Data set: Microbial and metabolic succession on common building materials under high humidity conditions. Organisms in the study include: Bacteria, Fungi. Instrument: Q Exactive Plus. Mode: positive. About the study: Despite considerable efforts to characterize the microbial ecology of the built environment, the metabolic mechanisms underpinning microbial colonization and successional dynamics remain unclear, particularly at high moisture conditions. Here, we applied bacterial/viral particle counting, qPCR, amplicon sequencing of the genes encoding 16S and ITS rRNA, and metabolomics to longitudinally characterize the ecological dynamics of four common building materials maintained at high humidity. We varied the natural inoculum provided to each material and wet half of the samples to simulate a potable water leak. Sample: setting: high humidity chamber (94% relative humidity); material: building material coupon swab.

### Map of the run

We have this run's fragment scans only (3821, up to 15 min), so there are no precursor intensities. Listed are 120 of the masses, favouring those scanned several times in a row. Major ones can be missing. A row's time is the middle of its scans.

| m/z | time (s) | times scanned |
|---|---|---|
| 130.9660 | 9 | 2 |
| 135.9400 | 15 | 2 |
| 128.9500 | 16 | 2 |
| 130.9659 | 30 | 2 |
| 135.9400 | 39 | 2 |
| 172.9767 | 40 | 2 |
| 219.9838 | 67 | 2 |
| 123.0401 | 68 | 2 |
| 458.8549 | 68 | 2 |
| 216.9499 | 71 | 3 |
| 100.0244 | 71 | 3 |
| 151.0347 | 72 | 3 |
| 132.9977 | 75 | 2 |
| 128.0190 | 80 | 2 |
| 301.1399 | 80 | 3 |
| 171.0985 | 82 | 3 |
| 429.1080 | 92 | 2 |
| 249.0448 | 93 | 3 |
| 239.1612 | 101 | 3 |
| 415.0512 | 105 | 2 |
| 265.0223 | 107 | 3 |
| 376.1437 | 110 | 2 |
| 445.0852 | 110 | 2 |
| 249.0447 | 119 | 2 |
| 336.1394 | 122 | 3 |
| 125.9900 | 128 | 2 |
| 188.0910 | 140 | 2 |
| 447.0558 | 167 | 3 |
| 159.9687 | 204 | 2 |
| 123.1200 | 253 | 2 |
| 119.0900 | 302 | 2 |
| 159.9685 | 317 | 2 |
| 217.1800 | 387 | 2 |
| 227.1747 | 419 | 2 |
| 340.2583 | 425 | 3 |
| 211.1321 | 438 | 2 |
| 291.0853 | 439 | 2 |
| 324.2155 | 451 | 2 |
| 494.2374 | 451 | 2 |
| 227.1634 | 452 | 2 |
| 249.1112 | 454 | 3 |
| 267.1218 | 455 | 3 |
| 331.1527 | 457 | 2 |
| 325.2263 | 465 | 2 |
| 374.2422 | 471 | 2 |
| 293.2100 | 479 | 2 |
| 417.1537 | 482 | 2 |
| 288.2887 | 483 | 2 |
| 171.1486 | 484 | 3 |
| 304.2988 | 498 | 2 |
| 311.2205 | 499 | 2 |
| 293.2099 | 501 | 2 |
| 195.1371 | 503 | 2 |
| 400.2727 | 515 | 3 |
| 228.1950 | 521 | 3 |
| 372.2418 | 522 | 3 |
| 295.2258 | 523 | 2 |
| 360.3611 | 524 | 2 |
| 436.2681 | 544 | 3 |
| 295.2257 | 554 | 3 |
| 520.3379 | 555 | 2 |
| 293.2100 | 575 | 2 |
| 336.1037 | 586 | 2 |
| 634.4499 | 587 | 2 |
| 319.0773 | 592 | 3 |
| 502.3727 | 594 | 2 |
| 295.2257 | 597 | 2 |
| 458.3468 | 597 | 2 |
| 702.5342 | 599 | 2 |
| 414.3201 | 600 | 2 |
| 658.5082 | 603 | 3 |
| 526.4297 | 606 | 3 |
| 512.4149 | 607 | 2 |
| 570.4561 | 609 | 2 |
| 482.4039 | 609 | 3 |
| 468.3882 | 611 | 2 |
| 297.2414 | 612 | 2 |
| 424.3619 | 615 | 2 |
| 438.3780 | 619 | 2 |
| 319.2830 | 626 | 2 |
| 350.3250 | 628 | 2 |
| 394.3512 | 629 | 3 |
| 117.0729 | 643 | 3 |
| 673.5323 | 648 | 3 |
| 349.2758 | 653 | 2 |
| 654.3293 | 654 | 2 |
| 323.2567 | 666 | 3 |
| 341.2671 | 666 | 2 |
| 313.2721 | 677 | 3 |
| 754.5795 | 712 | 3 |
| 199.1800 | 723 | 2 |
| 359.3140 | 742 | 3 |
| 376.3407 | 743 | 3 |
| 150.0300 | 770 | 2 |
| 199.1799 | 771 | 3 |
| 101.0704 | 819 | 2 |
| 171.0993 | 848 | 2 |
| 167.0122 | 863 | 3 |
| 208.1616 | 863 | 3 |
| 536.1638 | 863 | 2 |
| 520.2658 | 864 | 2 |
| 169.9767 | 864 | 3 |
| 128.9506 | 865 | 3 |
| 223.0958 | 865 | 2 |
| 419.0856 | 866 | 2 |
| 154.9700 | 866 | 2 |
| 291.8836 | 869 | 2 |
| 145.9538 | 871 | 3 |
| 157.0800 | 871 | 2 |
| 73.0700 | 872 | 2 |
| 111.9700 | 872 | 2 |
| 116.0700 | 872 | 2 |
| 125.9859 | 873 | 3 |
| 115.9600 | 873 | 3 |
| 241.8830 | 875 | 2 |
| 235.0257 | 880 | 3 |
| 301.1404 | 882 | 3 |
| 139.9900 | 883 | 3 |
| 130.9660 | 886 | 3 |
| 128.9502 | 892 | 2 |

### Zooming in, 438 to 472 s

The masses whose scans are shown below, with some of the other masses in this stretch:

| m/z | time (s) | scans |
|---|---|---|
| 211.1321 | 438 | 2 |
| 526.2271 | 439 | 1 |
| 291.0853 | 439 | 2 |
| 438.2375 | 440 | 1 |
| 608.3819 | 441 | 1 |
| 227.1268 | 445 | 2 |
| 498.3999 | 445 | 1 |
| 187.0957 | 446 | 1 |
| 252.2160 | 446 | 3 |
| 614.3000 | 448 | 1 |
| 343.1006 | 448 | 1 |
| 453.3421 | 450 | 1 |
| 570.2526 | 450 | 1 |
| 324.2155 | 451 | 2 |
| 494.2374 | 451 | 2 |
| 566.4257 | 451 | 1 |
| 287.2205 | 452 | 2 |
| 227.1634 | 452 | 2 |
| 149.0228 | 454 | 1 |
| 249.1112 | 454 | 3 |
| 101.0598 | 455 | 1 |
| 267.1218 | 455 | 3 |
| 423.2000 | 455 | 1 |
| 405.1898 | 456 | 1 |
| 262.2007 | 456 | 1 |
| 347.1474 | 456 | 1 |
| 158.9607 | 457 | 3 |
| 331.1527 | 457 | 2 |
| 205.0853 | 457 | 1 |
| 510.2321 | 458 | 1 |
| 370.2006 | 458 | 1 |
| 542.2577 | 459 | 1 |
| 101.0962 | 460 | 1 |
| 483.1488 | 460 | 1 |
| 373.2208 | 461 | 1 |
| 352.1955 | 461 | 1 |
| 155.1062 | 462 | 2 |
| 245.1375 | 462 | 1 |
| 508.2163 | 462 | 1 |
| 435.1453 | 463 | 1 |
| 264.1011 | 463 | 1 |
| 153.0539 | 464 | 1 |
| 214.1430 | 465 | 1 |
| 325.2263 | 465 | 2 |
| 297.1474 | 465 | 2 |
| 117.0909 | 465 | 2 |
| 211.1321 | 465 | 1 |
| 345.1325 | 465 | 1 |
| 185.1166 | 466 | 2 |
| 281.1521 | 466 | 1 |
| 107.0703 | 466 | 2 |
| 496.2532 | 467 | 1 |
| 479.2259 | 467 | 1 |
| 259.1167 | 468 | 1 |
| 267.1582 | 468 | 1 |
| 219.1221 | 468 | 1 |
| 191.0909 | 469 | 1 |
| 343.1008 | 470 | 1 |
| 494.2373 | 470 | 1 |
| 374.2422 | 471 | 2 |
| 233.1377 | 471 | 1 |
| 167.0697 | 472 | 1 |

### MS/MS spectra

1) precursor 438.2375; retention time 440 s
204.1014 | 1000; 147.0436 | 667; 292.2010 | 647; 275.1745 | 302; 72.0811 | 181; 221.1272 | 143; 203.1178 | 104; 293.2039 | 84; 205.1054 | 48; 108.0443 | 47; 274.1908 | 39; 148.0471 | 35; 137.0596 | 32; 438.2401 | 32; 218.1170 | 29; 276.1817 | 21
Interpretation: Formula C25H31N3O4, ion [M+H]+. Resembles Dicoumaroyl Spermidine (O=C(C=Cc1ccc(O)cc1)NCCCCNCCCNC(=O)C=Cc1ccc(O)cc1) but not peak for peak; possibly an isomer. (Benzene and substituted derivatives).
Fragment ions: 72.0811: C4H10N+; 147.0436: C9H7O2+; 203.1178: C12H15N2O+; 204.1014: C12H14NO2+; 221.1272: C12H17N2O2+; 274.1908: C16H24N3O+ (loss of C9H8O3); 275.1745: C16H23N2O2+ (loss of C9H9NO2); 292.2010: C16H26N3O2+ (loss of C9H6O2); 438.2401: C25H32N3O4+ precursor

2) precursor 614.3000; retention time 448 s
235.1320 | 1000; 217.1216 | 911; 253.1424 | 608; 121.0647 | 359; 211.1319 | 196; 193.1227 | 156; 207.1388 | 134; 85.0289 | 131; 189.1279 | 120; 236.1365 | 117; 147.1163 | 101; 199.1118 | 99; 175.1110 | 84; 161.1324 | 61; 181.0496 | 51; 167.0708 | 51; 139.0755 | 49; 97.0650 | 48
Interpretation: Ion C26H48NO15+, likely [M+NH4]+ of C26H44O15; structure open. Class: Fatty Acyls.
Fragment ions: 85.0289: C4H5O2+; 97.0650: C6H9O+; 121.0647: C8H9O+; 139.0755: C8H11O2+; 147.1163: C11H15+; 161.1324: C12H17+; 167.0708: C9H11O3+; 175.1110: C12H15O+; 181.0496: C9H9O4+; 189.1279: C13H17O+; 193.1227: C12H17O2+; 199.1118: C14H15O+; 211.1319: C12H19O3+; 217.1216: C14H17O2+; 235.1320: C14H19O3+; 253.1424: C14H21O4+

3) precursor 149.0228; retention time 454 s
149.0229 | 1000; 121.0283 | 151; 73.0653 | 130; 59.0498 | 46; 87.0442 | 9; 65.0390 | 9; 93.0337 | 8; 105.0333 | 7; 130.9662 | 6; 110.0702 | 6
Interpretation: The ion is C8H5O3+. May be an in-source fragment.

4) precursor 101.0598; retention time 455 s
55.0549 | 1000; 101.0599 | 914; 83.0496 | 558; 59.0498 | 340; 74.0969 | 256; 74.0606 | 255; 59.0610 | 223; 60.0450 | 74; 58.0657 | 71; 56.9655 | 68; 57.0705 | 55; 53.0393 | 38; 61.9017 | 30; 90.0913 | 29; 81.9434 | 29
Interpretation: Likely 5-valerolactone, O=C1CCCCO1 or a close isomer (C5H8O2, [M+H]+). Class: Lactones.
Candidates for C5H8O2 [M+H]+, with the chance of each: 5-valerolactone, O=C1CCCCO1: 24%; pent-3-enoic acid, CC=CCC(=O)O: 5%; Gamma-Valerolactone, CC1CCC(=O)O1: 5%; 3,3-Dimethylacrylic acid, CC(C)=CC(=O)O: 5%; none of these: 61%
Fragment ions: 55.0549: C4H7+ (loss of CH2O2); 57.0705: C4H9+ (loss of CO2); 59.0498: C3H7O+ (loss of C2H2O); 83.0496: C5H7O+ (loss of H2O); 101.0599: C5H9O2+ precursor

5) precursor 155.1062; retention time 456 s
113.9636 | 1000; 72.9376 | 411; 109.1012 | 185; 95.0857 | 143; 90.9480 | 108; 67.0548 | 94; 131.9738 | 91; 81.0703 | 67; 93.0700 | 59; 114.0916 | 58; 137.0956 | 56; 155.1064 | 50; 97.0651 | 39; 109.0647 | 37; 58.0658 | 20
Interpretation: Best ion formula, uncertain: C9H15O2+. May be an in-source fragment. Some main peaks are unassigned, so the spectrum may be mixed.

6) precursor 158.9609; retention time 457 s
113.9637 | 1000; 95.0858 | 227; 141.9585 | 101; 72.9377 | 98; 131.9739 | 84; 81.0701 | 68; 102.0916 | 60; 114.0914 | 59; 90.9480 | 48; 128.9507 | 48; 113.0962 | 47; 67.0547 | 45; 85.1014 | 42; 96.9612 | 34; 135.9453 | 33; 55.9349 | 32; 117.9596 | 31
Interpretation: Reads as inorganic or metal-containing ion.

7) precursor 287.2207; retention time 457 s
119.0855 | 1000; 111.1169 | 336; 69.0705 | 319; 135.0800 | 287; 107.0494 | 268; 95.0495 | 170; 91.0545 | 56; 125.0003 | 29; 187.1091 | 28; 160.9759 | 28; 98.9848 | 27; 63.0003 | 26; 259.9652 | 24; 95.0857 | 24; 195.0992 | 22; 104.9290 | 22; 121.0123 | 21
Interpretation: Likely 2,2,4-Trimethyl-1,3-pentadienol diisobutyrate, CC(C)C(=O)OCC(C)(C)C(OC(=O)C(C)C)C(C)C (C16H30O4, [M+H]+).
Candidates for C16H30O4 [M+H]+, with the chance of each: 2,2,4-Trimethyl-1,3-pentadienol diisobutyrate, CC(C)C(=O)OCC(C)(C)C(OC(=O)C(C)C)C(C)C: 81%; none of these: 19%
Fragment ions: 69.0705: C5H9+; 91.0545: C7H7+; 95.0495: C6H7O+; 107.0494: C7H7O+; 111.1169: C8H15+ (loss of C8H16O4); 119.0855: C9H11+; 135.0800: C9H11O+

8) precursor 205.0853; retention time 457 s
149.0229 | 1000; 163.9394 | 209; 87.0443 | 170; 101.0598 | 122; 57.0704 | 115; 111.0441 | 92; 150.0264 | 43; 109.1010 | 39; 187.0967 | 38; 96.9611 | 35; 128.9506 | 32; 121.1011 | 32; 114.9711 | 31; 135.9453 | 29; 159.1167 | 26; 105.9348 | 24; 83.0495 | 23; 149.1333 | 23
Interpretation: Tentatively Monobutyl phthalate, CCCCOC(=O)c1ccccc1C(=O)O (C12H14O4, [M+H-H2O]+).
Candidates for C12H14O4 [M+H-H2O]+, with the chance of each: Monobutyl phthalate, CCCCOC(=O)c1ccccc1C(=O)O: 63%; none of these: 37%
Fragment ions: 57.0704: C4H9+ (loss of C8H4O3); 87.0443: C4H7O2+ (loss of C8H6O); 101.0598: C5H9O2+ (loss of C7H4O); 111.0441: C6H7O2+ (loss of C6H6O); 149.0229: C8H5O3+ (loss of C4H8)

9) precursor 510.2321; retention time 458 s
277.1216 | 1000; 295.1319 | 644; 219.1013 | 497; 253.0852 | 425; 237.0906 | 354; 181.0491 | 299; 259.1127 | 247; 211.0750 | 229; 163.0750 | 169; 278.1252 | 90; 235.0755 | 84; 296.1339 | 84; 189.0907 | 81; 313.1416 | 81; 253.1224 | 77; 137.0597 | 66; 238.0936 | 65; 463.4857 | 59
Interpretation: Ion C25H36NO10+, likely [M+NH4]+ of C25H32O10; structure open.
Fragment ions: 137.0597: C8H9O2+; 163.0750: C10H11O2+; 181.0491: C9H9O4+; 189.0907: C12H13O2+; 211.0750: C14H11O2+; 219.1013: C13H15O3+; 235.0755: C16H11O2+; 237.0906: C16H13O2+; 253.0852: C16H13O3+; 253.1224: C17H17O2+; 259.1127: C19H15O+; 277.1216: C19H17O2+

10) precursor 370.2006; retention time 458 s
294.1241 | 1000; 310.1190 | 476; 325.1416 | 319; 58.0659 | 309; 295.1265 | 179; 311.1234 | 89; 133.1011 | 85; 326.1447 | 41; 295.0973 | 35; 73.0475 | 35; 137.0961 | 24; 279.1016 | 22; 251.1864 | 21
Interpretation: Ion C22H28NO4+, likely [M]+ of C22H28NO4; structure open. Class: 6,6a-secoaporphines.
Candidates, with the chance of each: COc1cc2ccc3c(CCN(C)C)cc(OC)c(OC)c3c2cc1OC as [M+H]+: 7%; N-Methylglaucine, COc1cc2c(cc1OC)-c1c(OC)c(OC)cc3c1C(C2)[N+](C)(C)CC3 as [M]+: 6%; O,O'-Dimethylmagnoflorine, COc1ccc2c(c1OC)-c1c(OC)c(OC)cc3c1C(C2)[N+](C)(C)CC3 as [M]+: 4%; none of these: 83%
Fragment ions: 58.0659: C3H8N+; 133.1011: C10H13+; 294.1241: C19H18O3+•; 310.1190: C19H18O4+•; 325.1416: C20H21O4+ (loss of C2H7N)

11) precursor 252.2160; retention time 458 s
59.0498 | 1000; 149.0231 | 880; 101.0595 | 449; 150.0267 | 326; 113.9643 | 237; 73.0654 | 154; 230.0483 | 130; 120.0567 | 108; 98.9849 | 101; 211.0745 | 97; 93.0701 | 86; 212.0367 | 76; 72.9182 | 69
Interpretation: Formula: undetermined. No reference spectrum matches.

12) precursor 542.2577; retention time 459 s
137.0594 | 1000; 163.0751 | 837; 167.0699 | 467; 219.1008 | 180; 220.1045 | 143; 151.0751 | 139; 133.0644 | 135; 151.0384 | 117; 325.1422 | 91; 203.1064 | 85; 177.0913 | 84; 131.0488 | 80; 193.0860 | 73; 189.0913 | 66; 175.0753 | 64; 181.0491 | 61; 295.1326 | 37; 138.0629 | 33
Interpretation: Ion C26H40NO11+, likely [M+NH4]+ of C26H36O11; structure open. Class: Lignan glycosides.
Fragment ions: 131.0488: C9H7O+; 133.0644: C9H9O+; 137.0594: C8H9O2+; 151.0384: C8H7O3+; 151.0751: C9H11O2+; 163.0751: C10H11O2+; 167.0699: C9H11O3+; 175.0753: C11H11O2+; 177.0913: C11H13O2+; 181.0491: C9H9O4+; 189.0913: C12H13O2+; 193.0860: C11H13O3+; 203.1064: C13H15O2+; 219.1008: C13H15O3+

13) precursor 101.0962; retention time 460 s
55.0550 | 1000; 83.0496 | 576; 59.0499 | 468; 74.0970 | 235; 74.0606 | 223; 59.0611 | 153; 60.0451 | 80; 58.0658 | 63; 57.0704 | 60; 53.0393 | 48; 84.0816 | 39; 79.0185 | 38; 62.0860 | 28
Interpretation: Ion C6H13O+, likely [M+H]+ of C6H12O; structure open.
Candidates for C6H12O [M+H]+, with the chance of each: Methyl isobutyl ketone, CC(=O)CC(C)C: 46%; none of these: 54%
Fragment ions: 53.0393: C4H5+; 55.0550: C4H7+ (loss of C2H6O); 57.0704: C4H9+ (loss of C2H4O); 59.0499: C3H7O+ (loss of C3H6)

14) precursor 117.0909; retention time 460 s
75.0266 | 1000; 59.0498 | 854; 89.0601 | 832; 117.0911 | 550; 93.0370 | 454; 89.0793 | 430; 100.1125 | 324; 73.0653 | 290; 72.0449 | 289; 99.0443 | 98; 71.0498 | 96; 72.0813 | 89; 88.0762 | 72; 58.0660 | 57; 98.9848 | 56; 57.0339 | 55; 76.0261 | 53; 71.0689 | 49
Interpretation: The ion is C6H13O2+.

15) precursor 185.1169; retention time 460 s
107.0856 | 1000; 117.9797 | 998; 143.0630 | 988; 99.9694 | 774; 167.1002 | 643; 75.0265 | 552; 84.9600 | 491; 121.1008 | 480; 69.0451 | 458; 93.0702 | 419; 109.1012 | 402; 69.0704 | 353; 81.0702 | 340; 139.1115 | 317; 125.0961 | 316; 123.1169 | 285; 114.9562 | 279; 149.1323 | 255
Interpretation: Neutral losses: CH2O2 to 139.1115, C2H4O2 to 125.0961, CH2O2 + H2O to 121.1008. By mass alone: 139.1115 C9H15O+, 125.0961 C8H13O+, 123.1169 C9H15+, 121.1008 C9H13+, 109.1012 C8H13+, 107.0856 C8H11+, 93.0702 C7H9+, 81.0702 C6H9+, 69.0704 C5H9+. Formula: undetermined. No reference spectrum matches.

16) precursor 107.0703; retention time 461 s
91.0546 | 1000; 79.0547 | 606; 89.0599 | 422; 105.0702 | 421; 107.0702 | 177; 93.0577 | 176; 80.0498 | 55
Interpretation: The ion is C4H11O3+. Some main peaks are unassigned, so the spectrum may be mixed.

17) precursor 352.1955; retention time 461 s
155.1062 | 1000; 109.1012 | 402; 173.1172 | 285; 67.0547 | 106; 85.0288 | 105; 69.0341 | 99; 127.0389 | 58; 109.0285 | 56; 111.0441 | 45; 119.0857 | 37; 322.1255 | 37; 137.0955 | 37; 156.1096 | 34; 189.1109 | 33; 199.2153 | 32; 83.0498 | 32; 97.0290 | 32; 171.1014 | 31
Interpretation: Ion C15H30NO8+, likely [M+NH4]+ of C15H26O8; structure open. Class: Fatty Acyls.
Fragment ions: 67.0547: C5H7+; 69.0341: C4H5O+; 85.0288: C4H5O2+; 109.0285: C6H5O2+; 109.1012: C8H13+; 111.0441: C6H7O2+; 127.0389: C6H7O3+; 155.1062: C9H15O2+ (loss of C6H15NO6); 173.1172: C9H17O3+ (loss of C6H13NO5)

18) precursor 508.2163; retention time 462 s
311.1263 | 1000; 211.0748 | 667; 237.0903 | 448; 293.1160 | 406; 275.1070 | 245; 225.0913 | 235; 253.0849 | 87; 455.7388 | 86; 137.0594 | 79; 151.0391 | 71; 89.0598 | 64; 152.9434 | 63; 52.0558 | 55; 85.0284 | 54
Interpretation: Ion C25H34NO10+, likely [M+NH4]+ of C25H30O10; structure open.
Fragment ions: 85.0284: C4H5O2+; 89.0598: C4H9O2+; 137.0594: C8H9O2+; 151.0391: C8H7O3+; 211.0748: C14H11O2+; 225.0913: C15H13O2+; 237.0903: C16H13O2+; 253.0849: C16H13O3+; 275.1070: C19H15O2+; 311.1263: C19H19O4+ (loss of C6H15NO6)

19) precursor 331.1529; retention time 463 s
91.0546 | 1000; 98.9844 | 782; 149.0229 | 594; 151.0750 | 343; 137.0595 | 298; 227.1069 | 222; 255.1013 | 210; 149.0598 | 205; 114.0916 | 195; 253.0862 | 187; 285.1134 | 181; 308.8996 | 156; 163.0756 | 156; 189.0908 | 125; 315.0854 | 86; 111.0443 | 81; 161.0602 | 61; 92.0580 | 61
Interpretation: Ion C19H23O5+, likely [M+H]+ of C19H22O5; structure open.
Fragment ions: 91.0546: C7H7+; 111.0443: C6H7O2+; 137.0595: C8H9O2+ (loss of C11H14O3); 149.0229: C8H5O3+ (loss of C11H18O2); 149.0598: C9H9O2+ (loss of C10H14O3); 151.0750: C9H11O2+ (loss of C10H12O3); 161.0602: C10H9O2+ (loss of C9H14O3); 163.0756: C10H11O2+ (loss of C9H12O3); 189.0908: C12H13O2+ (loss of C7H10O3); 227.1069: C15H15O2+ (loss of C4H8O3); 253.0862: C16H13O3+; 255.1013: C16H15O3+ (loss of C3H8O2)

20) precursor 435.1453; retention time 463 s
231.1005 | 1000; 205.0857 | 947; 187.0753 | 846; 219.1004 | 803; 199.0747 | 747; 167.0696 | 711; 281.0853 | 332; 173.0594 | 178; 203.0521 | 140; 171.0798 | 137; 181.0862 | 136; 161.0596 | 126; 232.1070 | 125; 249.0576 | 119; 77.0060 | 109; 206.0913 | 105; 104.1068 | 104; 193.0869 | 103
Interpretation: By mass alone: 104.1068 C5H14NO+. Formula: undetermined. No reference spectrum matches.

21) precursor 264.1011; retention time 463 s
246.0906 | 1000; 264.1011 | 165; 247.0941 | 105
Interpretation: The ion is C17H14NO2+.
Fragment ions: 246.0906: C17H12NO+ (loss of H2O); 264.1011: C17H14NO2+ precursor

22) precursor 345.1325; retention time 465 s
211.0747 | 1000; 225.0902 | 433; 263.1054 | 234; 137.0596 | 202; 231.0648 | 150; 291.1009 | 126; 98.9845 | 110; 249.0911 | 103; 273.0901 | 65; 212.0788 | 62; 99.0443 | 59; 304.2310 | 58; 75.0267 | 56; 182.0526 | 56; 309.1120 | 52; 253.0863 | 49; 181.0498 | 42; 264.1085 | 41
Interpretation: Ion C19H21O6+, likely [M+H]+ of C19H20O6; structure open.
Candidates for C19H20O6 [M+H]+, with the chance of each: carpinontriol B, O=C1CCc2ccc(O)c(c2)-c2cc(ccc2O)CC(O)C(O)C1O: 13%; Carpinontriol A, O=C1CC(O)C(O)Cc2ccc(O)c(c2)-c2cc(ccc2O)CC1O: 11%; O=C1CC(O)Cc2ccc(O)c(c2)-c2cc(ccc2O)CC(O)C1O: 4%; none of these: 72%
Fragment ions: 99.0443: C5H7O2+; 137.0596: C8H9O2+; 181.0498: C9H9O4+ (loss of C10H12O2); 211.0747: C14H11O2+ (loss of C5H10O4); 225.0902: C15H13O2+ (loss of C4H8O4); 231.0648: C13H11O4+ (loss of C6H10O2); 249.0911: C17H13O2+; 253.0863: C16H13O3+ (loss of C3H8O3); 263.1054: C18H15O2+; 273.0901: C19H13O2+; 291.1009: C19H15O3+ (loss of 3 H2O); 309.1120: C19H17O4+ (loss of 2 H2O)

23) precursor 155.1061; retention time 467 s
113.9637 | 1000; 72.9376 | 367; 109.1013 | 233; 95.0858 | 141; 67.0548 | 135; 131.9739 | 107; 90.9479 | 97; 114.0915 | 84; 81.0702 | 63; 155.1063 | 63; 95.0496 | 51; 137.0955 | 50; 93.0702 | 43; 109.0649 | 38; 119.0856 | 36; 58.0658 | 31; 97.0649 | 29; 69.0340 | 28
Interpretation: Ion C9H15O2+, likely [M+H]+ of C9H14O2; structure open. Some main peaks are unassigned, so the spectrum may be mixed.

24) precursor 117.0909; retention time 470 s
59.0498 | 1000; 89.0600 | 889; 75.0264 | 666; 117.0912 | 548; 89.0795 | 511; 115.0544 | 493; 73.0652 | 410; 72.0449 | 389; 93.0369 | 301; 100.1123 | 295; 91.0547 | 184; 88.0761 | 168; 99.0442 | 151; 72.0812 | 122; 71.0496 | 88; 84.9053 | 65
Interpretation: The ion is C6H13O2+.

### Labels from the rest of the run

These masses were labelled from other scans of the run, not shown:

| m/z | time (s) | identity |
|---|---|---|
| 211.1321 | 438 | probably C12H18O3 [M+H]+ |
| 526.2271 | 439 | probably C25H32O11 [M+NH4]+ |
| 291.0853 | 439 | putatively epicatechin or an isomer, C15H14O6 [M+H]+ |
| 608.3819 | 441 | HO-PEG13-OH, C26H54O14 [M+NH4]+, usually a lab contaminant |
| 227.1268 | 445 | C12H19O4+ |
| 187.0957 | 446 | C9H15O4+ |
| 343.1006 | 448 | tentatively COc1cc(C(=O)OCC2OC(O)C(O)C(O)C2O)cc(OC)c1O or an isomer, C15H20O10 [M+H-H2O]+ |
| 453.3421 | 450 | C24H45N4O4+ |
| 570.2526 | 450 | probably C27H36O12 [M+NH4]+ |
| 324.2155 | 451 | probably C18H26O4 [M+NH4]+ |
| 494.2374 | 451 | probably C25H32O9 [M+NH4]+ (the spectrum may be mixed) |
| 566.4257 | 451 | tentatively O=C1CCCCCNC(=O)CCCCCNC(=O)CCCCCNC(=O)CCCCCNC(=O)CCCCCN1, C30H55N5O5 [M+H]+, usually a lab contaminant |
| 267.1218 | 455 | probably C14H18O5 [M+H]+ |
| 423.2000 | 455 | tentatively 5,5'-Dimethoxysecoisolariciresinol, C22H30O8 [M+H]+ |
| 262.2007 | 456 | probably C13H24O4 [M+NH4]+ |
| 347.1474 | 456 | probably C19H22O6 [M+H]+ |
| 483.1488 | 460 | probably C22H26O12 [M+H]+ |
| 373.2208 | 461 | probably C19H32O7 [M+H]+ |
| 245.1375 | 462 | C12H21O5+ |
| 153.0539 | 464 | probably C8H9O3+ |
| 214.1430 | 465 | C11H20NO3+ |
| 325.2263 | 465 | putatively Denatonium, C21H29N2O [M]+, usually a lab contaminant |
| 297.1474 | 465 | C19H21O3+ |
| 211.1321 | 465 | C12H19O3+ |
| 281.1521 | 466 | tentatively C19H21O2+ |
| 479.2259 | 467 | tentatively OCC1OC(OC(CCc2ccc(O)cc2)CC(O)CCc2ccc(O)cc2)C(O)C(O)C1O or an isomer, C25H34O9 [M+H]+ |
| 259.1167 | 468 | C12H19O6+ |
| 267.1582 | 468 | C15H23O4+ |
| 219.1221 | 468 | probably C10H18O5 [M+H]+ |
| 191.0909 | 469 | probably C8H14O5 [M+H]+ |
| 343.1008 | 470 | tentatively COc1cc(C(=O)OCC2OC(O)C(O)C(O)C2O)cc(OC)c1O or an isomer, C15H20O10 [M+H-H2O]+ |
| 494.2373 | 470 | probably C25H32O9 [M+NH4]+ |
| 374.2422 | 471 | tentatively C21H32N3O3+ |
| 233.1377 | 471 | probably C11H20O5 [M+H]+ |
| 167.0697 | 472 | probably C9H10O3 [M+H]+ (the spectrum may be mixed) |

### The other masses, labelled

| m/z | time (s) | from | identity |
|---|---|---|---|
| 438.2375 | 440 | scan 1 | tentatively Dicoumaroyl Spermidine or an isomer, C25H31N3O4 [M+H]+ |
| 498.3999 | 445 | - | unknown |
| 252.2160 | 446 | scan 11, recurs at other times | unknown (perhaps background, or a peak's tail) |
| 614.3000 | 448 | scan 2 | probably C26H44O15 [M+NH4]+ |
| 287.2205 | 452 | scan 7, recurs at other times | likely 2,2,4-Trimethyl-1,3-pentadienol diisobutyrate, C16H30O4 [M+H]+, usually a lab contaminant (perhaps background, or a peak's tail) |
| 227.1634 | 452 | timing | probably [M+H-H2O]+ of the molecule that gives 262.2007 (C13H24O4) |
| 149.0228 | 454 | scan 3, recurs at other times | probably C8H5O3+ (perhaps background, or a peak's tail) |
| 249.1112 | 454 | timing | probably [M+H-H2O]+ of the molecule that gives 267.1218 (C14H18O5) |
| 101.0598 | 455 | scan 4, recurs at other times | likely 5-valerolactone or an isomer, C5H8O2 [M+H]+ (perhaps background, or a peak's tail) |
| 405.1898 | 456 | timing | probably [M+H-H2O]+ of the molecule that gives 423.2000 (tentatively 5,5'-Dimethoxysecoisolariciresinol) |
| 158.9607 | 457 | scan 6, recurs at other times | probably an inorganic or metal-containing ion (perhaps background, or a peak's tail) |
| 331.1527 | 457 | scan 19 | probably C19H22O5 [M+H]+ |
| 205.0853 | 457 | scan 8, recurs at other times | tentatively Monobutyl phthalate, C12H14O4 [M+H-H2O]+, usually a lab contaminant (perhaps background, or a peak's tail) |
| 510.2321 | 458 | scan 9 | probably C25H32O10 [M+NH4]+ |
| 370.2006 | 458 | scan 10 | probably C22H28NO4 [M]+ |
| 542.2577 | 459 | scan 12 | probably C26H36O11 [M+NH4]+ |
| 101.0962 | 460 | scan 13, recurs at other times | probably C6H12O [M+H]+ (perhaps background, or a peak's tail) |
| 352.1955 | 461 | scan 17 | probably C15H26O8 [M+NH4]+ |
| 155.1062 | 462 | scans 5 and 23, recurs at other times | probably C9H14O2 [M+H]+ (the spectrum may be mixed) (perhaps background, or a peak's tail) |
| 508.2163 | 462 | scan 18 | probably C25H30O10 [M+NH4]+ |
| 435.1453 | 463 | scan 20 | unknown |
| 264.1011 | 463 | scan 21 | C17H14NO2+ |
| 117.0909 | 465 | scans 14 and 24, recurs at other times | probably C6H13O2+ (perhaps background, or a peak's tail) |
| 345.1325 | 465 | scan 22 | probably C19H20O6 [M+H]+ |
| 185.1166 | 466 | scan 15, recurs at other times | unknown (perhaps background, or a peak's tail) |
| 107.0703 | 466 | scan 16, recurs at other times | probably C4H11O3+ (the spectrum may be mixed) (perhaps background, or a peak's tail) |
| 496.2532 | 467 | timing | probably [M+NH4]+ of the molecule that gives 479.2259 (C25H34O9) |

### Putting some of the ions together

- At 455 s, 2 masses probably come from one molecule, C14H18O5: 267.1218 [M+H]+ and 249.1112 [M+H-H2O]+.
- At 455 s, 2 masses probably come from one molecule, tentatively 5,5'-Dimethoxysecoisolariciresinol (C22H30O8): 423.2000 [M+H]+ and 405.1898 [M+H-H2O]+.
- At 456 s, 2 masses probably come from one molecule, C13H24O4: 262.2007 [M+NH4]+ and 227.1634 [M+H-H2O]+.
- At 467 s, 2 masses probably come from one molecule, tentatively OCC1OC(OC(CCc2ccc(O)cc2)CC(O)CCc2ccc(O)cc2)C(O)C(O)C1O or an isomer (C25H34O9): 479.2259 [M+H]+ and 496.2532 [M+NH4]+.